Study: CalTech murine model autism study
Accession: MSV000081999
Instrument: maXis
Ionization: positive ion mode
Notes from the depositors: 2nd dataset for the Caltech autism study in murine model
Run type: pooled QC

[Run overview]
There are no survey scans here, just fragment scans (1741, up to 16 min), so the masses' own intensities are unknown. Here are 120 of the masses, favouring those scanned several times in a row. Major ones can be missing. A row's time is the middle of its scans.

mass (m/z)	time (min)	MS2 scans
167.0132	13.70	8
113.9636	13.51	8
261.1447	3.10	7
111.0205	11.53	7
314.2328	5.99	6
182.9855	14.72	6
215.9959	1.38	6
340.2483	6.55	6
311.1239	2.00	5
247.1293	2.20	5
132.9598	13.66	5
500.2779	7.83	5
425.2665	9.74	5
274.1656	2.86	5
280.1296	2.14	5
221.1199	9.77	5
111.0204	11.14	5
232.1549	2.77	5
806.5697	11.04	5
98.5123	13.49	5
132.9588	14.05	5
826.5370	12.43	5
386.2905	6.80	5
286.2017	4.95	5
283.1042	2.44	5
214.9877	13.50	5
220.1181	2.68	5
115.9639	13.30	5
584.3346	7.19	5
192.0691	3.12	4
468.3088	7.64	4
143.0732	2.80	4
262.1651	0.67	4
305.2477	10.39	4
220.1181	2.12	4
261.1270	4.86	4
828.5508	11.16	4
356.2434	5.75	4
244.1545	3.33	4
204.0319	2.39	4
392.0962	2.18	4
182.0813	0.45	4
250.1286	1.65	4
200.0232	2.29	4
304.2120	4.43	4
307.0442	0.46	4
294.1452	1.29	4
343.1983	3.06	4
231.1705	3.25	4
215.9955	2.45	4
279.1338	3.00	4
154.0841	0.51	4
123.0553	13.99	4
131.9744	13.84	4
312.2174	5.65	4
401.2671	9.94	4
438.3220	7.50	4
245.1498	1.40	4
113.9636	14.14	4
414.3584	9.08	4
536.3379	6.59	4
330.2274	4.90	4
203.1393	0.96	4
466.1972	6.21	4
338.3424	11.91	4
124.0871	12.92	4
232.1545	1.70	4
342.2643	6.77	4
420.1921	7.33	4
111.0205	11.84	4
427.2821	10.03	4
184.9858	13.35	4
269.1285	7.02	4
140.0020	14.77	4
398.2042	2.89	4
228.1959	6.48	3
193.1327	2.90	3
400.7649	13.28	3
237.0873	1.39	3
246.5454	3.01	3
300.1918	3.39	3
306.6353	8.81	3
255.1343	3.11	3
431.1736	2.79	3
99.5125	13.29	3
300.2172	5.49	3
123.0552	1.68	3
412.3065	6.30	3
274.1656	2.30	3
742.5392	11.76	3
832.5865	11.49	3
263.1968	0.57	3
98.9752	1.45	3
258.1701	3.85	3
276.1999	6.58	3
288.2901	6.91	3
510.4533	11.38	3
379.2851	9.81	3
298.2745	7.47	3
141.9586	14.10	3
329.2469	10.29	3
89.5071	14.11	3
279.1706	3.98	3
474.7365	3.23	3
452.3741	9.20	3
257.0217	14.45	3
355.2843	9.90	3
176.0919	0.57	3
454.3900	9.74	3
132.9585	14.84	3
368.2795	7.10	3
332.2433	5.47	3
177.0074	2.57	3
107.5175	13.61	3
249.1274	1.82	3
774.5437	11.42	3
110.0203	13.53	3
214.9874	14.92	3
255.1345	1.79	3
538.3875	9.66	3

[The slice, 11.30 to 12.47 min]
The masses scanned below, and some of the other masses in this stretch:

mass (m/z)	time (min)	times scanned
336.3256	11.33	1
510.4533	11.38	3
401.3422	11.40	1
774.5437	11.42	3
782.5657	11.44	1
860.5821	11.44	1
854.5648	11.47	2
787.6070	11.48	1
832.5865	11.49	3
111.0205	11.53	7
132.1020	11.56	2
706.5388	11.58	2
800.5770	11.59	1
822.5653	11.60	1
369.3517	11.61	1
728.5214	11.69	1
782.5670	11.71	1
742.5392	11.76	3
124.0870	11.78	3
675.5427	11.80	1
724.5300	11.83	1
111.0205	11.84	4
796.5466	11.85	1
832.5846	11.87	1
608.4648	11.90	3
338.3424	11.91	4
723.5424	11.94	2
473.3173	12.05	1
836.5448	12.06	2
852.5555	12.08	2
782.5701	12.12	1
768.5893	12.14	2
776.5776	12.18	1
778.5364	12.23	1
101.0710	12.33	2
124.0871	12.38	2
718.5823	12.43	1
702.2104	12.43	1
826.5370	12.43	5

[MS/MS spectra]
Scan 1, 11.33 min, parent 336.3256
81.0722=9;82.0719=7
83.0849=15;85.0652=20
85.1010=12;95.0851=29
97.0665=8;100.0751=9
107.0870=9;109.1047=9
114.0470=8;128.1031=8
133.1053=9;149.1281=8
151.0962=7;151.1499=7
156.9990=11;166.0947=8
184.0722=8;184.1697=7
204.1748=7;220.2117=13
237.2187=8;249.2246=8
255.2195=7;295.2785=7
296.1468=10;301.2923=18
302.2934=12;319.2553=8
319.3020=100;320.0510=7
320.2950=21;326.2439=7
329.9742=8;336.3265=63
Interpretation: Ion formula probably C22H42NO+. This scan alone may not settle the call.

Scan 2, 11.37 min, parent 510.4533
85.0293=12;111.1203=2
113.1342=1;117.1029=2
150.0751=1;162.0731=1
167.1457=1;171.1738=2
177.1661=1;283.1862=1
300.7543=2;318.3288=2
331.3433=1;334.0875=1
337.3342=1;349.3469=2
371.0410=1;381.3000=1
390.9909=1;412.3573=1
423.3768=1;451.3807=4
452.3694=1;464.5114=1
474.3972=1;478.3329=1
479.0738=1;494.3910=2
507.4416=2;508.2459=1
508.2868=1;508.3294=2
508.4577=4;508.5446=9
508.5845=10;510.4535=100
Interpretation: Ion formula probably C31H60NO4+.

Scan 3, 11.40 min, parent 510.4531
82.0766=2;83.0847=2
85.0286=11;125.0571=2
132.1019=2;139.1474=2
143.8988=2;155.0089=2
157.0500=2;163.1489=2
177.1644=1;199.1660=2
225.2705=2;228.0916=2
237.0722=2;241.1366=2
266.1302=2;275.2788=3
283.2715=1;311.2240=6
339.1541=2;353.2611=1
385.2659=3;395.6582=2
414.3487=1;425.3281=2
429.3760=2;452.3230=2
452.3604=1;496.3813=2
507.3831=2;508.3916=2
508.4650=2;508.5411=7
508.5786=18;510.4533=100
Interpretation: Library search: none. No confident formula. Fragments with one fitting formula: 163.1489 C12H19+, 85.0286 C4H5O2+.

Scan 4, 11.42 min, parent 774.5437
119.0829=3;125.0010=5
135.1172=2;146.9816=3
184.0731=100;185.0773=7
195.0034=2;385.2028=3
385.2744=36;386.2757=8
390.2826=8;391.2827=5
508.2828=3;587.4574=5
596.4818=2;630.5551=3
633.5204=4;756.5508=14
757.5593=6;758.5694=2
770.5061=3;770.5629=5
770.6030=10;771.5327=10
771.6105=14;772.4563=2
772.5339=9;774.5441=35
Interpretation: Ion formula probably C45H77NO7P+. Class: Glycerophospholipids. This scan alone may not settle the call.
Peaks: m/z 184.0731 C5H15NO4P+ | m/z 385.2744 C25H37O3+ | m/z 587.4574 C37H64O3P+ (C8H13NO4 lost) | m/z 774.5441 C45H77NO7P+ precursor

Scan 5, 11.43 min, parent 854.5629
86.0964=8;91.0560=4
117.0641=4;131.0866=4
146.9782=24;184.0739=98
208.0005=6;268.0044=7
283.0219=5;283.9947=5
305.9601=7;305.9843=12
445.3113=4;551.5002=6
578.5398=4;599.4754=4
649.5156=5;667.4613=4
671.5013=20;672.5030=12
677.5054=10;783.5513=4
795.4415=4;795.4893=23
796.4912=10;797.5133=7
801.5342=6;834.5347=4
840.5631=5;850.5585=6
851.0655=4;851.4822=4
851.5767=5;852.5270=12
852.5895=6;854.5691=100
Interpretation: The ion is C48H82NNaO8P+. Class: Glycerophospholipids. This scan alone may not settle the call.
Peaks: m/z 86.0964 C5H12N+ | m/z 131.0866 C10H11+ | m/z 551.5002 C33H68NaO4+ | m/z 854.5691 C48H82NNaO8P+ precursor

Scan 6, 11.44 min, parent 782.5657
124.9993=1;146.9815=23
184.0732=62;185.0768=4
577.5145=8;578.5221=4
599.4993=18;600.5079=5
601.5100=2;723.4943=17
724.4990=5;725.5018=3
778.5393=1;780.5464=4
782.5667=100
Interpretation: The ion is C42H82NNaO8P+. Class: Glycerophospholipids.
Peaks: m/z 146.9815 C2H5NaO4P+ | m/z 577.5145 C35H70NaO4+ | m/z 599.4993 C37H68NaO4+ (C5H14NO4P lost) | m/z 600.5079 C33H72NNaO4P+ (C9H10O4 lost) | m/z 723.4943 C39H73NaO8P+ (C3H9N lost) | m/z 782.5667 C42H82NNaO8P+ precursor

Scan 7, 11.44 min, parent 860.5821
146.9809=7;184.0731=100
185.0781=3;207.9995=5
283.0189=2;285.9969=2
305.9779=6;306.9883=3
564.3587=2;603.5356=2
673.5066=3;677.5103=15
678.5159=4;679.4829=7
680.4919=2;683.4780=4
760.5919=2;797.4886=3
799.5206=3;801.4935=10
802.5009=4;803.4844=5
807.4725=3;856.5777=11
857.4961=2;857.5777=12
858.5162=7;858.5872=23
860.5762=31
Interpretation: Tentatively the lipid PS O-43:8 (C49H82NO9P, [M+H]+).
Peaks: m/z 184.0731 C5H15NO4P+ | m/z 677.5103 C37H74O8P+ (C12H9NO lost) | m/z 679.4829 C43H68O4P+ (C6H15NO5 lost) | m/z 802.5009 C45H73NO9P+ (C4H10 lost) | m/z 860.5762 C49H83NO9P+ precursor

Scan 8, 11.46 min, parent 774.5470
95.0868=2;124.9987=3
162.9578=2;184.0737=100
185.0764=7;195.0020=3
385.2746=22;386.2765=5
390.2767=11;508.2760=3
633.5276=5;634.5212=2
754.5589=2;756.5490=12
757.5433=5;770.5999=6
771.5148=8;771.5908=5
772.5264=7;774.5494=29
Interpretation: Ion formula probably C45H77NO7P+. Class: Glycerophospholipids. This scan alone may not settle the call.
Peaks: m/z 184.0737 C5H15NO4P+ | m/z 385.2746 C25H37O3+ | m/z 390.2767 C20H41NO4P+ | m/z 633.5276 C43H69O3+ (C2H8NO4P lost) | m/z 774.5494 C45H77NO7P+ precursor

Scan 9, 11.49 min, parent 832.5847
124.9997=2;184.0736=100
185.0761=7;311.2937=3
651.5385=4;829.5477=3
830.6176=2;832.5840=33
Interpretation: Lipid: PC 40:7 (C48H82NO8P, [M+H]+).
Peaks: m/z 184.0736 C5H15NO4P+ | m/z 832.5840 C48H83NO8P+ precursor

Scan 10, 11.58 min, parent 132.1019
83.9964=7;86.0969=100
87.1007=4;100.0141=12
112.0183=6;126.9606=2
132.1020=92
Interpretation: Tentatively Leucine, CC(C)CC(N)C(=O)O or a related isomer (C6H13NO2, [M+H]+). Class: Carboxylic acids and derivatives. This scan alone may not settle the call.
Peaks: m/z 86.0969 C5H12N+ (CH2O2 lost) | m/z 132.1020 C6H14NO2+ precursor

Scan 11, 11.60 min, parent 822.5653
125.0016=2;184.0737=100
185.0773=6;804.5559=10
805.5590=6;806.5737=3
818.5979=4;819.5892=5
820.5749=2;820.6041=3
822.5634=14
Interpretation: Ion formula probably C44H82NNaO9P+. Class: Glycerophospholipids. This ion alone may not settle the call.
Peaks: m/z 804.5559 C44H80NNaO8P+ (H2O lost) | m/z 822.5634 C44H82NNaO9P+ precursor

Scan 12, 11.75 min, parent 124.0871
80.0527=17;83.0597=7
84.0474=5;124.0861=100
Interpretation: Ion formula probably C6H10N3+. This scan alone may not settle the call.

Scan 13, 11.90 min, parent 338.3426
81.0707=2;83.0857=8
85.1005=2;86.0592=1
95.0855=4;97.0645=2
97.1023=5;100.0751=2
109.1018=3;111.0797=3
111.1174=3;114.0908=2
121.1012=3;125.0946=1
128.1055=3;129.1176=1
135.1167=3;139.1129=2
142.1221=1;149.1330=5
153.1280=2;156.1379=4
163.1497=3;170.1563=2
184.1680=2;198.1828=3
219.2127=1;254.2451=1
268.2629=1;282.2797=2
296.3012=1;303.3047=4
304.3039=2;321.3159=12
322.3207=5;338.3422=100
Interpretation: Tentatively the lipid FA 22:1 amide (C22H43NO, [M+H]+).
Peaks: m/z 81.0707 C6H9+ | m/z 83.0857 C6H11+ | m/z 85.1005 C6H13+ | m/z 86.0592 C4H8NO+ | m/z 95.0855 C7H11+ | m/z 97.0645 C6H9O+ | m/z 97.1023 C7H13+ | m/z 100.0751 C5H10NO+ | m/z 109.1018 C8H13+ | m/z 111.0797 C7H11O+ | m/z 111.1174 C8H15+ | m/z 114.0908 C6H12NO+ | m/z 121.1012 C9H13+ | m/z 135.1167 C10H15+ | m/z 139.1129 C9H15O+ (C13H29N lost) | m/z 142.1221 C8H16NO+ (C14H28 lost) | m/z 149.1330 C11H17+ | m/z 153.1280 C10H17O+ (C12H27N lost) | m/z 156.1379 C9H18NO+ (C13H26 lost) | m/z 268.2629 C17H34NO+ (C5H10 lost) | m/z 282.2797 C18H36NO+ (C4H8 lost) | m/z 303.3047 C22H39+ (H2O + NH3 lost) | m/z 321.3159 C22H41O+ (NH3 lost) | m/z 338.3422 C22H44NO+ precursor

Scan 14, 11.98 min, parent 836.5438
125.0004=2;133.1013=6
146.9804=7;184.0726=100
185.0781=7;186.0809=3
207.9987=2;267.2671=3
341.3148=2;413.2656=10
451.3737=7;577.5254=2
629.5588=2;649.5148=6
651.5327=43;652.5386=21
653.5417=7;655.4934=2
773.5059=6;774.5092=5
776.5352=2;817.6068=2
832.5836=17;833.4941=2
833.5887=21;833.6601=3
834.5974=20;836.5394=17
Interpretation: Ion C46H79NO10P+, likely [M+H]+ of C46H78NO10P; structure open.

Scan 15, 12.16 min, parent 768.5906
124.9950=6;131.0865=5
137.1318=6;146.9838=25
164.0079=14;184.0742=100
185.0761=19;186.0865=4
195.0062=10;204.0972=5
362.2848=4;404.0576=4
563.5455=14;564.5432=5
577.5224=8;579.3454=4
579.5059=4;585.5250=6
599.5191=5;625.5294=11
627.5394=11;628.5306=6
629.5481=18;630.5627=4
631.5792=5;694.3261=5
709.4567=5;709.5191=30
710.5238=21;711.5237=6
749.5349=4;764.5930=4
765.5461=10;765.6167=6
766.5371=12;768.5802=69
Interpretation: Likely the lipid PC O-36:4 (C44H82NO7P, [M+H]+).
Peaks: m/z 131.0865 C10H11+ | m/z 137.1318 C10H17+ | m/z 146.9838 C4H4O4P+ | m/z 184.0742 C5H15NO4P+ | m/z 195.0062 C5H8O6P+ | m/z 362.2848 C26H36N+ | m/z 563.5455 C40H69N+• | m/z 577.5224 C37H69O4+ (C7H14NO3P lost) | m/z 585.5250 C39H69O3+ (C5H14NO4P lost) | m/z 628.5306 C40H70NO4+ | m/z 629.5481 C41H73O4+ (C3H10NO3P lost) | m/z 631.5792 C38H80O4P+ (C6H3NO3 lost) | m/z 709.5191 C41H74O7P+ (C3H9N lost) | m/z 710.5238 C41H75O7P+•

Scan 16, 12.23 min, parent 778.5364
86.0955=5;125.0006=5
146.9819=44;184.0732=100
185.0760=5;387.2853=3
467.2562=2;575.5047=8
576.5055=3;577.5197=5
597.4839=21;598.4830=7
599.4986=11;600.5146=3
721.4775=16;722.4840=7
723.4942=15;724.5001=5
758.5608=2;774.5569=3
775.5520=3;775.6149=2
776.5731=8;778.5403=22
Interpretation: Ion formula probably C42H78NNaO8P+. Class: Glycerophospholipids.
Peaks: m/z 146.9819 C2H5NaO4P+ | m/z 575.5047 C37H67O4+ | m/z 721.4775 C39H71NaO8P+ (C3H7N lost) | m/z 778.5403 C42H78NNaO8P+ precursor

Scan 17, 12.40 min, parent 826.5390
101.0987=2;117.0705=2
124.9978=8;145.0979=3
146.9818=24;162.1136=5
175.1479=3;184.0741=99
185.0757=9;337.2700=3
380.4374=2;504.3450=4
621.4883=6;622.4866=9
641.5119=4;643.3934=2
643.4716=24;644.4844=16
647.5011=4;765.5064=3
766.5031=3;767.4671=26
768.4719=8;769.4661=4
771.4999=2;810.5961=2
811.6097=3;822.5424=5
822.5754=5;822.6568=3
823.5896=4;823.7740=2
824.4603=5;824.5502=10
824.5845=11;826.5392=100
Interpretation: Ion formula probably C46H78NNaO8P+. This ion alone may not settle the call.
Peaks: m/z 146.9818 C2H5NaO4P+ | m/z 162.1136 C7H16NO3+ | m/z 826.5392 C46H78NNaO8P+ precursor

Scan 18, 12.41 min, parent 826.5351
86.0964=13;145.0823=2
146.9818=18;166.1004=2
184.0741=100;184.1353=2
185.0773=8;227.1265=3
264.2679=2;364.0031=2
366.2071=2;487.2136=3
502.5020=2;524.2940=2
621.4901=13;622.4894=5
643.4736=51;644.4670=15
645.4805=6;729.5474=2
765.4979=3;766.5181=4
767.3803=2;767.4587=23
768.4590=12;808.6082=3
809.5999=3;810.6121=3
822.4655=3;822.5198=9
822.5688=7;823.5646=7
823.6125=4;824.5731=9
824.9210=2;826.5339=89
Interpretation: Ion formula probably C46H78NNaO8P+. This ion alone may not settle the call.
Peaks: m/z 86.0964 C5H12N+ | m/z 146.9818 C2H5NaO4P+ | m/z 621.4901 C41H65O4+ | m/z 768.4590 C42H68NNaO8P+ (C4H10 lost) | m/z 826.5339 C46H78NNaO8P+ precursor

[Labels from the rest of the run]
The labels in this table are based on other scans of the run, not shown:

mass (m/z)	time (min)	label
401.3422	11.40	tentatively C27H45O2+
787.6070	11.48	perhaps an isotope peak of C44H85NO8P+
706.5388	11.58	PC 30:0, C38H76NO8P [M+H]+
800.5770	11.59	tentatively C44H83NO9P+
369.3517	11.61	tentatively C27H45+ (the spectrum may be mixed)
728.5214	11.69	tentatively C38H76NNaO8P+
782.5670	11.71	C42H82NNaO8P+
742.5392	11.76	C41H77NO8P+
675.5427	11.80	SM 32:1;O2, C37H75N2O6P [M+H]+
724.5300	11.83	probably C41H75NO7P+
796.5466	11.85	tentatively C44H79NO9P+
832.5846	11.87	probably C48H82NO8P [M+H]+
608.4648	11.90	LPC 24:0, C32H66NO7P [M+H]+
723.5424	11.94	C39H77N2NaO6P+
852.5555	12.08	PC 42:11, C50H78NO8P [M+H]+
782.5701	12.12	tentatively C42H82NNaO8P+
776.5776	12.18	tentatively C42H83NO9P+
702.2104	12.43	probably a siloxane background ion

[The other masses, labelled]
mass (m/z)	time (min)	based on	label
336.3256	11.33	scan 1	tentatively C22H42NO+
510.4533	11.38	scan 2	tentatively C31H60NO4+
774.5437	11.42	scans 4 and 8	tentatively C45H77NO7P+
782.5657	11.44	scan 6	C42H82NNaO8P+
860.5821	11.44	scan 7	tentatively PS O-43:8, C49H82NO9P [M+H]+
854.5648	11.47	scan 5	probably C48H82NNaO8P+
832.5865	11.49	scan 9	PC 40:7, C48H82NO8P [M+H]+
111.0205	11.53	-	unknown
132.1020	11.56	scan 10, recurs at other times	tentatively Leucine or an isomer, C6H13NO2 [M+H]+ (perhaps background, or a peak's tail)
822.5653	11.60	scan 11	tentatively C44H82NNaO9P+
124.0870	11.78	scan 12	tentatively C6H10N3+
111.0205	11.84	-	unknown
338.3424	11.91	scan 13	tentatively FA 22:1 amide, C22H43NO [M+H]+, usually a lab contaminant
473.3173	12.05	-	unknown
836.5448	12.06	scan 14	probably C46H78NO10P [M+H]+
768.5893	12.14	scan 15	likely PC O-36:4, C44H82NO7P [M+H]+
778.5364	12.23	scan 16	tentatively C42H78NNaO8P+
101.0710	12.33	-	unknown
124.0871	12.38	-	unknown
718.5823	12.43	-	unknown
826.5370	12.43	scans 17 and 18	tentatively C46H78NNaO8P+